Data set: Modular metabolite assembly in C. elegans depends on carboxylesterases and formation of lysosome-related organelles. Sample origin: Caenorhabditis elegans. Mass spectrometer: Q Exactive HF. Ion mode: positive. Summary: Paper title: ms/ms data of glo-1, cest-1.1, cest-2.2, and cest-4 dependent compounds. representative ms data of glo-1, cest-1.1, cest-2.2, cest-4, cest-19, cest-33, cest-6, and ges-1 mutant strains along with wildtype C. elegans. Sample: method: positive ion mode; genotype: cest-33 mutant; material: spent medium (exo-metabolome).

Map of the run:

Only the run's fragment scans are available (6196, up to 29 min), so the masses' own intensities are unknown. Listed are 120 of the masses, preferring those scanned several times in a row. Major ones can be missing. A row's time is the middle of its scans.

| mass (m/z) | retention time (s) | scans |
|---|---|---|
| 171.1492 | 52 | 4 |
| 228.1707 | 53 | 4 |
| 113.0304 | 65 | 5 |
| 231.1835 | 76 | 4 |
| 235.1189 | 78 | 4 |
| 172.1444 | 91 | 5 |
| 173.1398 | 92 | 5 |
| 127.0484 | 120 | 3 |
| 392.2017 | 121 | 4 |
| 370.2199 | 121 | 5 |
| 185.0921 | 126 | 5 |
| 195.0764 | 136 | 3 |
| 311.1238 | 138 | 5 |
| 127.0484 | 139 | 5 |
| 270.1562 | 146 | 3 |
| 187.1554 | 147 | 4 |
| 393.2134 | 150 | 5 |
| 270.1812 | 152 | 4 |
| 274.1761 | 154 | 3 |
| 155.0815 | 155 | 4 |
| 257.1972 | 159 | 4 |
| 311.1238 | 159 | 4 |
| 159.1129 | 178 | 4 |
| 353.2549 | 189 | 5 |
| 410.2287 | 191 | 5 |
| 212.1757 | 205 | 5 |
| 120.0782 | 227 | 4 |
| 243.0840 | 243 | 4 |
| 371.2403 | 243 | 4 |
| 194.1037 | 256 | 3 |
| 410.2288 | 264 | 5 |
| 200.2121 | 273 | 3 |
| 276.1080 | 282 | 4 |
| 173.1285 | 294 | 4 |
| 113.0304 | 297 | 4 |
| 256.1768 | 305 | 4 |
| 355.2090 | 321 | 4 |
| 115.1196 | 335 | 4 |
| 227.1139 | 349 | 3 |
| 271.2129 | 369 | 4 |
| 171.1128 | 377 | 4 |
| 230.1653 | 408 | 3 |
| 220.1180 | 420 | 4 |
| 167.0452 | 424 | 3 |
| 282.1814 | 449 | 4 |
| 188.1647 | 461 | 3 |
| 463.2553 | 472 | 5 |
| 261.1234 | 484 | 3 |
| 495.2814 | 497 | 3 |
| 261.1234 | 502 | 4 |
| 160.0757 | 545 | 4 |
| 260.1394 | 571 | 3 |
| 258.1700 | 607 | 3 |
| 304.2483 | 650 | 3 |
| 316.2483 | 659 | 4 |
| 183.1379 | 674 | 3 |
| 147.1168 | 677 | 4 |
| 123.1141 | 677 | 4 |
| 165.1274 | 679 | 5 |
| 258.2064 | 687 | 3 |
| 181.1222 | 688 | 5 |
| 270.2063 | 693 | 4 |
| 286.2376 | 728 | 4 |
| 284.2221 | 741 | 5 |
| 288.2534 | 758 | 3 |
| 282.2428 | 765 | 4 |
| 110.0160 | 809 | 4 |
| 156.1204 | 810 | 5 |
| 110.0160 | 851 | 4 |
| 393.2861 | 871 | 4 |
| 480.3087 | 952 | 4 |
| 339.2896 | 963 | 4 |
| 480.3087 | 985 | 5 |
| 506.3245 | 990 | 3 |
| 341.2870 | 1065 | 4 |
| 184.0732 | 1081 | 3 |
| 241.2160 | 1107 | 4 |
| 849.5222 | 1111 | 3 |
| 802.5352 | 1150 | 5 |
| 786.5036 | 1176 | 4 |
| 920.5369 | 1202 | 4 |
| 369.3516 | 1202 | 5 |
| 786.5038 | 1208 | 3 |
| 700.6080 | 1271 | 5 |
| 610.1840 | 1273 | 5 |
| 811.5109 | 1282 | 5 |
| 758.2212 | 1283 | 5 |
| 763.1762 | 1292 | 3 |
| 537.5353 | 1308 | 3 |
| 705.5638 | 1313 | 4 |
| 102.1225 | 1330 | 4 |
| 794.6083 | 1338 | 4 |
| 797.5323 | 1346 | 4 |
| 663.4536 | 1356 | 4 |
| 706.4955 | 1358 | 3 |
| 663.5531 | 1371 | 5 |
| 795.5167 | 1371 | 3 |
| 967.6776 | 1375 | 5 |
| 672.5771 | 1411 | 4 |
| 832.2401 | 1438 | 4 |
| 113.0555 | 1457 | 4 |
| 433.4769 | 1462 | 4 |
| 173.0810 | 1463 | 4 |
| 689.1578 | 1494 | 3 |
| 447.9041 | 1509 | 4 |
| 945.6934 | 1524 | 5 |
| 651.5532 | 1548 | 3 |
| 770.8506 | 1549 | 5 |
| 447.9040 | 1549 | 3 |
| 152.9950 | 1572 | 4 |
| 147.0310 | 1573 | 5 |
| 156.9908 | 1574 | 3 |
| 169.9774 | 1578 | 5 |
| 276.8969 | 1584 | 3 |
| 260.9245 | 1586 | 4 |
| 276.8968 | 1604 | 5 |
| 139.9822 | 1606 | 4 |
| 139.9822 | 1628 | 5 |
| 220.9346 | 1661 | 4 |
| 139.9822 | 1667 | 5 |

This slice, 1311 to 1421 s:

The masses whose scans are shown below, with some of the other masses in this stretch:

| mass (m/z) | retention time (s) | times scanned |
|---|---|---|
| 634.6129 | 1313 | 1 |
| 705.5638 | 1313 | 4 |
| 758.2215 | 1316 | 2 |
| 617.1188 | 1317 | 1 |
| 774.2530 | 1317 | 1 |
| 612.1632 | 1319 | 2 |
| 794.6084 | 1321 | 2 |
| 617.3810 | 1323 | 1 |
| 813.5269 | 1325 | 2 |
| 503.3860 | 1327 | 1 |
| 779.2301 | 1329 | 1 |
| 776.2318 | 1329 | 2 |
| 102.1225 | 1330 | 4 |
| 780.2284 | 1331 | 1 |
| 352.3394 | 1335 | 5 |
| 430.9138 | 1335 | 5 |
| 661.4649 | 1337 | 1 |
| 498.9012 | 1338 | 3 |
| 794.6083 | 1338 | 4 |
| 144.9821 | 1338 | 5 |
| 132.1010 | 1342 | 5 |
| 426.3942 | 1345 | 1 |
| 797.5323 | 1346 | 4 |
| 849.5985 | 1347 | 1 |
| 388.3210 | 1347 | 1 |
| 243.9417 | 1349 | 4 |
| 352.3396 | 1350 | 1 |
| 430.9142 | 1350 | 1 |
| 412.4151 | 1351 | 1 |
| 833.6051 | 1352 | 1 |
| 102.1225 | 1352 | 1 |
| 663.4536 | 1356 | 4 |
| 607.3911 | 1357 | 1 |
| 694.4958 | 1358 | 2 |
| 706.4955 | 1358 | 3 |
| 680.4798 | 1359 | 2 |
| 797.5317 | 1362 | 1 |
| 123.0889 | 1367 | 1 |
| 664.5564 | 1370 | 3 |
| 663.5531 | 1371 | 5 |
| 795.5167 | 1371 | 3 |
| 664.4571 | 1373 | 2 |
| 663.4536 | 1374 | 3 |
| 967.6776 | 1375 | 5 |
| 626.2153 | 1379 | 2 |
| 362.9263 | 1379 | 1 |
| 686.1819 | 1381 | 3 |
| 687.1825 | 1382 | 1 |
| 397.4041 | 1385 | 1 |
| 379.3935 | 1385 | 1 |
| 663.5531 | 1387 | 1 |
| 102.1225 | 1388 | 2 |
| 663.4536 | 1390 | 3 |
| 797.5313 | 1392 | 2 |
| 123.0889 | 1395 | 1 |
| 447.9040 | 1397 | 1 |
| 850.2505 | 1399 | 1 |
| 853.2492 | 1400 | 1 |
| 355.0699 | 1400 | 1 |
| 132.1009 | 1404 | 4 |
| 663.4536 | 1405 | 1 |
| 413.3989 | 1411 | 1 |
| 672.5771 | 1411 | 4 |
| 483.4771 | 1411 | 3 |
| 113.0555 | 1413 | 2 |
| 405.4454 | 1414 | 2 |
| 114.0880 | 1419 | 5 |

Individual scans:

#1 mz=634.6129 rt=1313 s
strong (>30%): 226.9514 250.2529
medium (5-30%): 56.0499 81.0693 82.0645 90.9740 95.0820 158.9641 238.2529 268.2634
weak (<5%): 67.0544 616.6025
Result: Ion C41H80NO3+, likely [M+H]+ of C41H79NO3; structure open. Likely class: Sphingolipids.
Peak assignments:
- m/z 56.0499 C3H6N+
- m/z 67.0544 C5H7+
- m/z 81.0693 C6H9+
- m/z 82.0645 C5H8N+
- m/z 238.2529 C16H32N+
- m/z 250.2529 C17H32N+
- m/z 268.2634 C17H34NO+

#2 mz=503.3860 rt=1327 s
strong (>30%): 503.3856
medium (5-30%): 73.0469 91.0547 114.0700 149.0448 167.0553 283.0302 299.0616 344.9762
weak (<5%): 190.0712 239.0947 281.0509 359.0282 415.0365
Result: Fragments with one fitting formula: 167.0553 C6H7N4O2+, 149.0448 C6H5N4O+.

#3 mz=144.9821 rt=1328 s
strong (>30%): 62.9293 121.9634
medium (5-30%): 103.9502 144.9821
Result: Reads as inorganic or metal-containing ion.

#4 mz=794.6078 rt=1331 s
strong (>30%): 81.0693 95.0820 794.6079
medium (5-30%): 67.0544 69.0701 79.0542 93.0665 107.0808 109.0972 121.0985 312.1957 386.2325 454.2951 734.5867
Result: Fragments with one fitting formula: 107.0808 C3H11N2O2+, 81.0693 C6H9+, 79.0542 C6H7+, 69.0701 C5H9+, 67.0544 C5H7+.

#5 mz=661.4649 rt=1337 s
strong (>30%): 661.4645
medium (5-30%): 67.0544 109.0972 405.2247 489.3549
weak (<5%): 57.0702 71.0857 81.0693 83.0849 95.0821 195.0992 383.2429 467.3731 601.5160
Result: Tentative composition C37H66NaO8+.
Peak assignments:
- m/z 57.0702 C4H9+
- m/z 67.0544 C5H7+
- m/z 71.0857 C5H11+
- m/z 81.0693 C6H9+
- m/z 83.0849 C6H11+
- m/z 195.0992 C9H16NaO3+
- m/z 489.3549 C30H49O5+
- m/z 661.4645 C37H66NaO8+ (precursor)

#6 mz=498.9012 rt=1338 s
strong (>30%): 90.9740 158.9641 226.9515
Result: Reads as salt cluster ion.

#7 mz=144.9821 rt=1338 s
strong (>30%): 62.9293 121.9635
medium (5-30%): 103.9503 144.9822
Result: Reads as inorganic or metal-containing ion.

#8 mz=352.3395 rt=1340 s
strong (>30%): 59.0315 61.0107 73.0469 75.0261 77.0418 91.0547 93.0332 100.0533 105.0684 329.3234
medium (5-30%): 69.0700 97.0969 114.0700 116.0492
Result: Fragments with one fitting formula: 116.0492 C8H6N+, 93.0332 C6H5O+, 69.0700 C5H9+.

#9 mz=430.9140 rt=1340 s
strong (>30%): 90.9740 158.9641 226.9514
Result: Reads as salt cluster ion.

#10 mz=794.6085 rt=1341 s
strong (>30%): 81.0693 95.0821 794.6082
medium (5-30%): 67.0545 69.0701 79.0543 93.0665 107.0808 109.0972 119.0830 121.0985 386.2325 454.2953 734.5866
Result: Fragments with one fitting formula: 107.0808 C3H11N2O2+, 81.0693 C6H9+, 79.0543 C6H7+, 69.0701 C5H9+, 67.0545 C5H7+.

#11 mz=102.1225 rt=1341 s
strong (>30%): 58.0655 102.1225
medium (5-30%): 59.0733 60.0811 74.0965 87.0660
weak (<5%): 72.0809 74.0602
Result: Not annotated.

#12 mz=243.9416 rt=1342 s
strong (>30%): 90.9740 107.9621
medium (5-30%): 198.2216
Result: Reads as inorganic or metal-containing ion.

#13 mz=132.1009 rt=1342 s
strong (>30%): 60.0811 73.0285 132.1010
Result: Ion C6H14NO2+, likely [M+H]+ of C6H13NO2; structure open.
Peak assignments:
- m/z 60.0811 C3H10N+ (loss of C3H4O2)
- m/z 73.0285 C3H5O2+ (loss of C3H9N)
- m/z 132.1010 C6H14NO2+ (precursor)

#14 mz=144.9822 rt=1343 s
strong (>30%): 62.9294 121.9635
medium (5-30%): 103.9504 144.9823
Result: Reads as inorganic or metal-containing ion.

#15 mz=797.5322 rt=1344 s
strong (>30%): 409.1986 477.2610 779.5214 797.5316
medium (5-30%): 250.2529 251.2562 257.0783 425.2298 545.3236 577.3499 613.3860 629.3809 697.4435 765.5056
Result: Unassigned.

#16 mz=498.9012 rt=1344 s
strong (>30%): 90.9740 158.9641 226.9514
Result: Reads as salt cluster ion.

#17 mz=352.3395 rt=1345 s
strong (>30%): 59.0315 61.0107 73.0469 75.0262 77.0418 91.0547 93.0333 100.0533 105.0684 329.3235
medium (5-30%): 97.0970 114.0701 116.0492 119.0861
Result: Fragments with one fitting formula: 116.0492 C8H6N+, 93.0333 C6H5O+.

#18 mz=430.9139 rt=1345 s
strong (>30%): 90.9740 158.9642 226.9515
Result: Reads as salt cluster ion.

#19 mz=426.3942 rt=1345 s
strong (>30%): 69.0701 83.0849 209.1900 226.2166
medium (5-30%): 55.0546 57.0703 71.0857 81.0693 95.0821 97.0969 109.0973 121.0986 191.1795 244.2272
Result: [M+H]+ of C26H51NO3; a weak lead is [(3R)-1-amino-1-oxotetradecan-3-yl] dodecanoate, CCCCCCCCCCCC(=O)OC(CCCCCCCCCCC)CC(N)=O or something close to it. Likely class: Fatty Acyls.
Peak assignments:
- m/z 55.0546 C4H7+
- m/z 57.0703 C4H9+
- m/z 69.0701 C5H9+
- m/z 71.0857 C5H11+
- m/z 81.0693 C6H9+
- m/z 83.0849 C6H11+
- m/z 191.1795 C14H23+
- m/z 209.1900 C14H25O+
- m/z 226.2166 C14H28NO+
- m/z 244.2272 C14H30NO2+
Ranked candidates for C26H51NO3 [M+H]+:
- [(3R)-1-amino-1-oxotetradecan-3-yl] dodecanoate, CCCCCCCCCCCC(=O)OC(CCCCCCCCCCC)CC(N)=O, p=0.26
- other, p=0.74

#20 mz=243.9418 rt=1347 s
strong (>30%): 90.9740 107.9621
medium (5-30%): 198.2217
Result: Reads as inorganic or metal-containing ion.

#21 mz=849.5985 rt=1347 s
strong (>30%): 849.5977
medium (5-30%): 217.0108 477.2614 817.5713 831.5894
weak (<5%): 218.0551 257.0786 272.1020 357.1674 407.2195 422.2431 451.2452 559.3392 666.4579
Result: Unassigned.

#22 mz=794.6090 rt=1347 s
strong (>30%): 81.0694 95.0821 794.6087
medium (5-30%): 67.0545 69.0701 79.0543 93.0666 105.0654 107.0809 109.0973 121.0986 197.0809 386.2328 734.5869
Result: Precursor loses C2H4O2 to 734.5869. Fragments with one fitting formula: 107.0809 C3H11N2O2+, 105.0654 C3H9N2O2+, 81.0694 C6H9+, 79.0543 C6H7+, 69.0701 C5H9+.

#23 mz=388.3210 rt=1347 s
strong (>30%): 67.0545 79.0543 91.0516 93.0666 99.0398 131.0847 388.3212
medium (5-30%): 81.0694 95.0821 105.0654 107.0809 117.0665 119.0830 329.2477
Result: Composition C25H42NO2+; not identified further.

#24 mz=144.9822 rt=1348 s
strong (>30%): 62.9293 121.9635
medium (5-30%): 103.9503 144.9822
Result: Reads as inorganic or metal-containing ion.

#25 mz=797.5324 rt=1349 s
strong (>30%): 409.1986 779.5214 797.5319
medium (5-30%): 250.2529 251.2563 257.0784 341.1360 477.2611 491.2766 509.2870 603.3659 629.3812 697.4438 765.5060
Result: Unknown.

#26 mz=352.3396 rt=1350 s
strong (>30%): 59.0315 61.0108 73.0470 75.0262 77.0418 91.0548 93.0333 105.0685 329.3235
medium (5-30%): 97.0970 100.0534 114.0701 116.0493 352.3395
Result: Fragments with one fitting formula: 116.0493 C8H6N+, 93.0333 C6H5O+.

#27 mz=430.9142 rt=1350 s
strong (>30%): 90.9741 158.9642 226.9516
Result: Reads as salt cluster ion.

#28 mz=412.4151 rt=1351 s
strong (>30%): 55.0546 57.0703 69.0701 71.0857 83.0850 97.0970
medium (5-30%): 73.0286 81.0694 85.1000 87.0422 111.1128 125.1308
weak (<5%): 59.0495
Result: Tentative composition C26H54NO2+.
Peak assignments:
- m/z 55.0546 C4H7+
- m/z 57.0703 C4H9+
- m/z 59.0495 C3H7O+
- m/z 69.0701 C5H9+
- m/z 71.0857 C5H11+
- m/z 73.0286 C3H5O2+
- m/z 81.0694 C6H9+
- m/z 83.0850 C6H11+
- m/z 85.1000 C6H13+

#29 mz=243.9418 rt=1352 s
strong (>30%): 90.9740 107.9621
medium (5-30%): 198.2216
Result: Reads as inorganic or metal-containing ion.

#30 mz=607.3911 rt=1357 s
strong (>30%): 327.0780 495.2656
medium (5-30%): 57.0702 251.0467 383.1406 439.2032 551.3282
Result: Ion C38H56O4P+, likely [M+H]+ of C38H55O4P; structure open. Likely class: Organic phosphoric acids and derivatives.
Peak assignments:
- m/z 57.0702 C4H9+
- m/z 251.0467 C12H12O4P+
- m/z 495.2656 C30H40O4P+
- m/z 551.3282 C34H48O4P+ (loss of C4H8)
Ranked candidates for C38H55O4P [M+H]+:
- CC(C)(C)c1ccc(OP(=O)(Oc2ccc(C(C)(C)C)cc2C(C)(C)C)Oc2ccc(C(C)(C)C)cc2C(C)(C)C)cc1 (in silico), p=0.15
- (2-tert-butylphenyl) bis(2,4-ditert-butylphenyl) phosphate, CC(C)(C)c1ccc(OP(=O)(Oc2ccccc2C(C)(C)C)Oc2ccc(C(C)(C)C)cc2C(C)(C)C)c(C(C)(C)C)c1, p=0.14
- other, p=0.71

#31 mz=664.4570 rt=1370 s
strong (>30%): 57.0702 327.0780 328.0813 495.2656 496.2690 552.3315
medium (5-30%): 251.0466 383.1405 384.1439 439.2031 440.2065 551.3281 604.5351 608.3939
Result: Composition C42H64O4P+; not identified further. What was isolated is the M+1 isotope of that ion.

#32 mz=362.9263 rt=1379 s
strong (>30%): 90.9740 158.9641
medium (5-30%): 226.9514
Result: Reads as salt cluster ion.

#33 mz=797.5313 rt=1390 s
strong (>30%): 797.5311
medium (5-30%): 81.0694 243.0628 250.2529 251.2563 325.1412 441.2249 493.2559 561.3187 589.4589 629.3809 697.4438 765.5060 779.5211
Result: Fragments with one fitting formula: 81.0694 C6H9+.

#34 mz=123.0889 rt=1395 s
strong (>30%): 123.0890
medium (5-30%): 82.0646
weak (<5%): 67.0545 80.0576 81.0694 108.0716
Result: Unknown.

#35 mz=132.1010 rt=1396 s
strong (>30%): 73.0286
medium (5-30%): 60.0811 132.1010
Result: Ion C6H14NO2+, likely [M+H]+ of C6H13NO2; structure open.
Peak assignments:
- m/z 60.0811 C3H10N+ (loss of C3H4O2)
- m/z 73.0286 C3H5O2+ (loss of C3H9N)
- m/z 132.1010 C6H14NO2+ (precursor)

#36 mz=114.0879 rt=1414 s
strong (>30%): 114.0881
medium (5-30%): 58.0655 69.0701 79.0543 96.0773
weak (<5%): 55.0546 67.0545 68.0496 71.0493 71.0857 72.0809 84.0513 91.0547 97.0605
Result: Precursor loses NH3 to 97.0605, H2O to 96.0773.

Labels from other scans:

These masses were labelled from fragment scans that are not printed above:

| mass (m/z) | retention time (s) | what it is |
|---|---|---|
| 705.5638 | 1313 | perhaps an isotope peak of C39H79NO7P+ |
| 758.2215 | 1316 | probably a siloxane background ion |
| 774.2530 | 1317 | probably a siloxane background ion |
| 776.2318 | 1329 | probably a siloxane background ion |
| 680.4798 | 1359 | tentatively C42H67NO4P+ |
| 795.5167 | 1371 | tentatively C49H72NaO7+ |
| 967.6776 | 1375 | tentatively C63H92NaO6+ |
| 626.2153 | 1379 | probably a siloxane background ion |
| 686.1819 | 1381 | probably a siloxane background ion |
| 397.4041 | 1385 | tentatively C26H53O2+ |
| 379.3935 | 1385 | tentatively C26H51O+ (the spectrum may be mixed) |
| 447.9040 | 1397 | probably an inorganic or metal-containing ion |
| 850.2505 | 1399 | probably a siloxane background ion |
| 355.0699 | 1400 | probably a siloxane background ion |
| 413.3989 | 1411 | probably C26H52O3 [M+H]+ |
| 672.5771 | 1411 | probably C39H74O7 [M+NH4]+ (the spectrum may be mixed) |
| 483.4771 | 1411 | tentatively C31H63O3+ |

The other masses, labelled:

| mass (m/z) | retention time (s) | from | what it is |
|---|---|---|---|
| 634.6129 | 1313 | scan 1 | probably C41H79NO3 [M+H]+ |
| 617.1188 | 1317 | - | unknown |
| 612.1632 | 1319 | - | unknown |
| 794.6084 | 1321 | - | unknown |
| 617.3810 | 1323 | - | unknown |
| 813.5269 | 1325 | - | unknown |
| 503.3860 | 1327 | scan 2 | unknown |
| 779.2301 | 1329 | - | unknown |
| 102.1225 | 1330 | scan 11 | unknown |
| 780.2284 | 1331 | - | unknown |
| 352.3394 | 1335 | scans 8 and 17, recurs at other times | unknown (perhaps background, or a peak's tail) |
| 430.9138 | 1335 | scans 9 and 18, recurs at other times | probably a salt cluster ion (perhaps background, or a peak's tail) |
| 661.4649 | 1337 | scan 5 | tentatively C37H66NaO8+ |
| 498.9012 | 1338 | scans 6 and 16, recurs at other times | probably a salt cluster ion (perhaps background, or a peak's tail) |
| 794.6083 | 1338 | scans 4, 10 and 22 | unknown |
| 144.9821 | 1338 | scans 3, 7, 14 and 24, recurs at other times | probably an inorganic or metal-containing ion (perhaps background, or a peak's tail) |
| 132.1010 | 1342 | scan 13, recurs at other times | probably C6H13NO2 [M+H]+ (perhaps background, or a peak's tail) |
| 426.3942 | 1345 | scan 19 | tentatively [(3R)-1-amino-1-oxotetradecan-3-yl] dodecanoate or an isomer, C26H51NO3 [M+H]+ |
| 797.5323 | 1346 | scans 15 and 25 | unknown |
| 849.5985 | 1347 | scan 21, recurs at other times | unknown (perhaps background, or a peak's tail) |
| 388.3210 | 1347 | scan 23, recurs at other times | probably C25H42NO2+ (perhaps background, or a peak's tail) |
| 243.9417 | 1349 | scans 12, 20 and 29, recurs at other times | probably an inorganic or metal-containing ion (perhaps background, or a peak's tail) |
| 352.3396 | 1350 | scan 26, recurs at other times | unknown (perhaps background, or a peak's tail) |
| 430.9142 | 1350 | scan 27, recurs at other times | probably a salt cluster ion (perhaps background, or a peak's tail) |
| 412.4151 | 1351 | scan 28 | tentatively C26H54NO2+ |
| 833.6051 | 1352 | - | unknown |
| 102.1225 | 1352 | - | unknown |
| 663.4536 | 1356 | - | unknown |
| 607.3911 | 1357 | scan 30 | probably C38H55O4P [M+H]+ |
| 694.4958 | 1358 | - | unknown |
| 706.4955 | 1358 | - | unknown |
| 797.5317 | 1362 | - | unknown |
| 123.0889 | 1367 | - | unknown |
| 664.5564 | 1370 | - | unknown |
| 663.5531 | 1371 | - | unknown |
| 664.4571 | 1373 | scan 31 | perhaps an isotope peak of C42H64O4P+ |
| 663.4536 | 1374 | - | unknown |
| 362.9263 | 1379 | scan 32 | probably a salt cluster ion |
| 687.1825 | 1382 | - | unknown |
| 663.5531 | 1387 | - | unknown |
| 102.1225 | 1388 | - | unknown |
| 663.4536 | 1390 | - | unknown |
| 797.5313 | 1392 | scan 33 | unknown |
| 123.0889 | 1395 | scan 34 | unknown |
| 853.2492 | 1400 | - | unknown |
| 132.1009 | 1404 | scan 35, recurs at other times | probably C6H13NO2 [M+H]+ (perhaps background, or a peak's tail) |
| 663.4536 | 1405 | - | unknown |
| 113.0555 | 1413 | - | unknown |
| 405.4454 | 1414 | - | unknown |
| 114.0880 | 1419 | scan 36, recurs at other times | unknown (perhaps background, or a peak's tail) |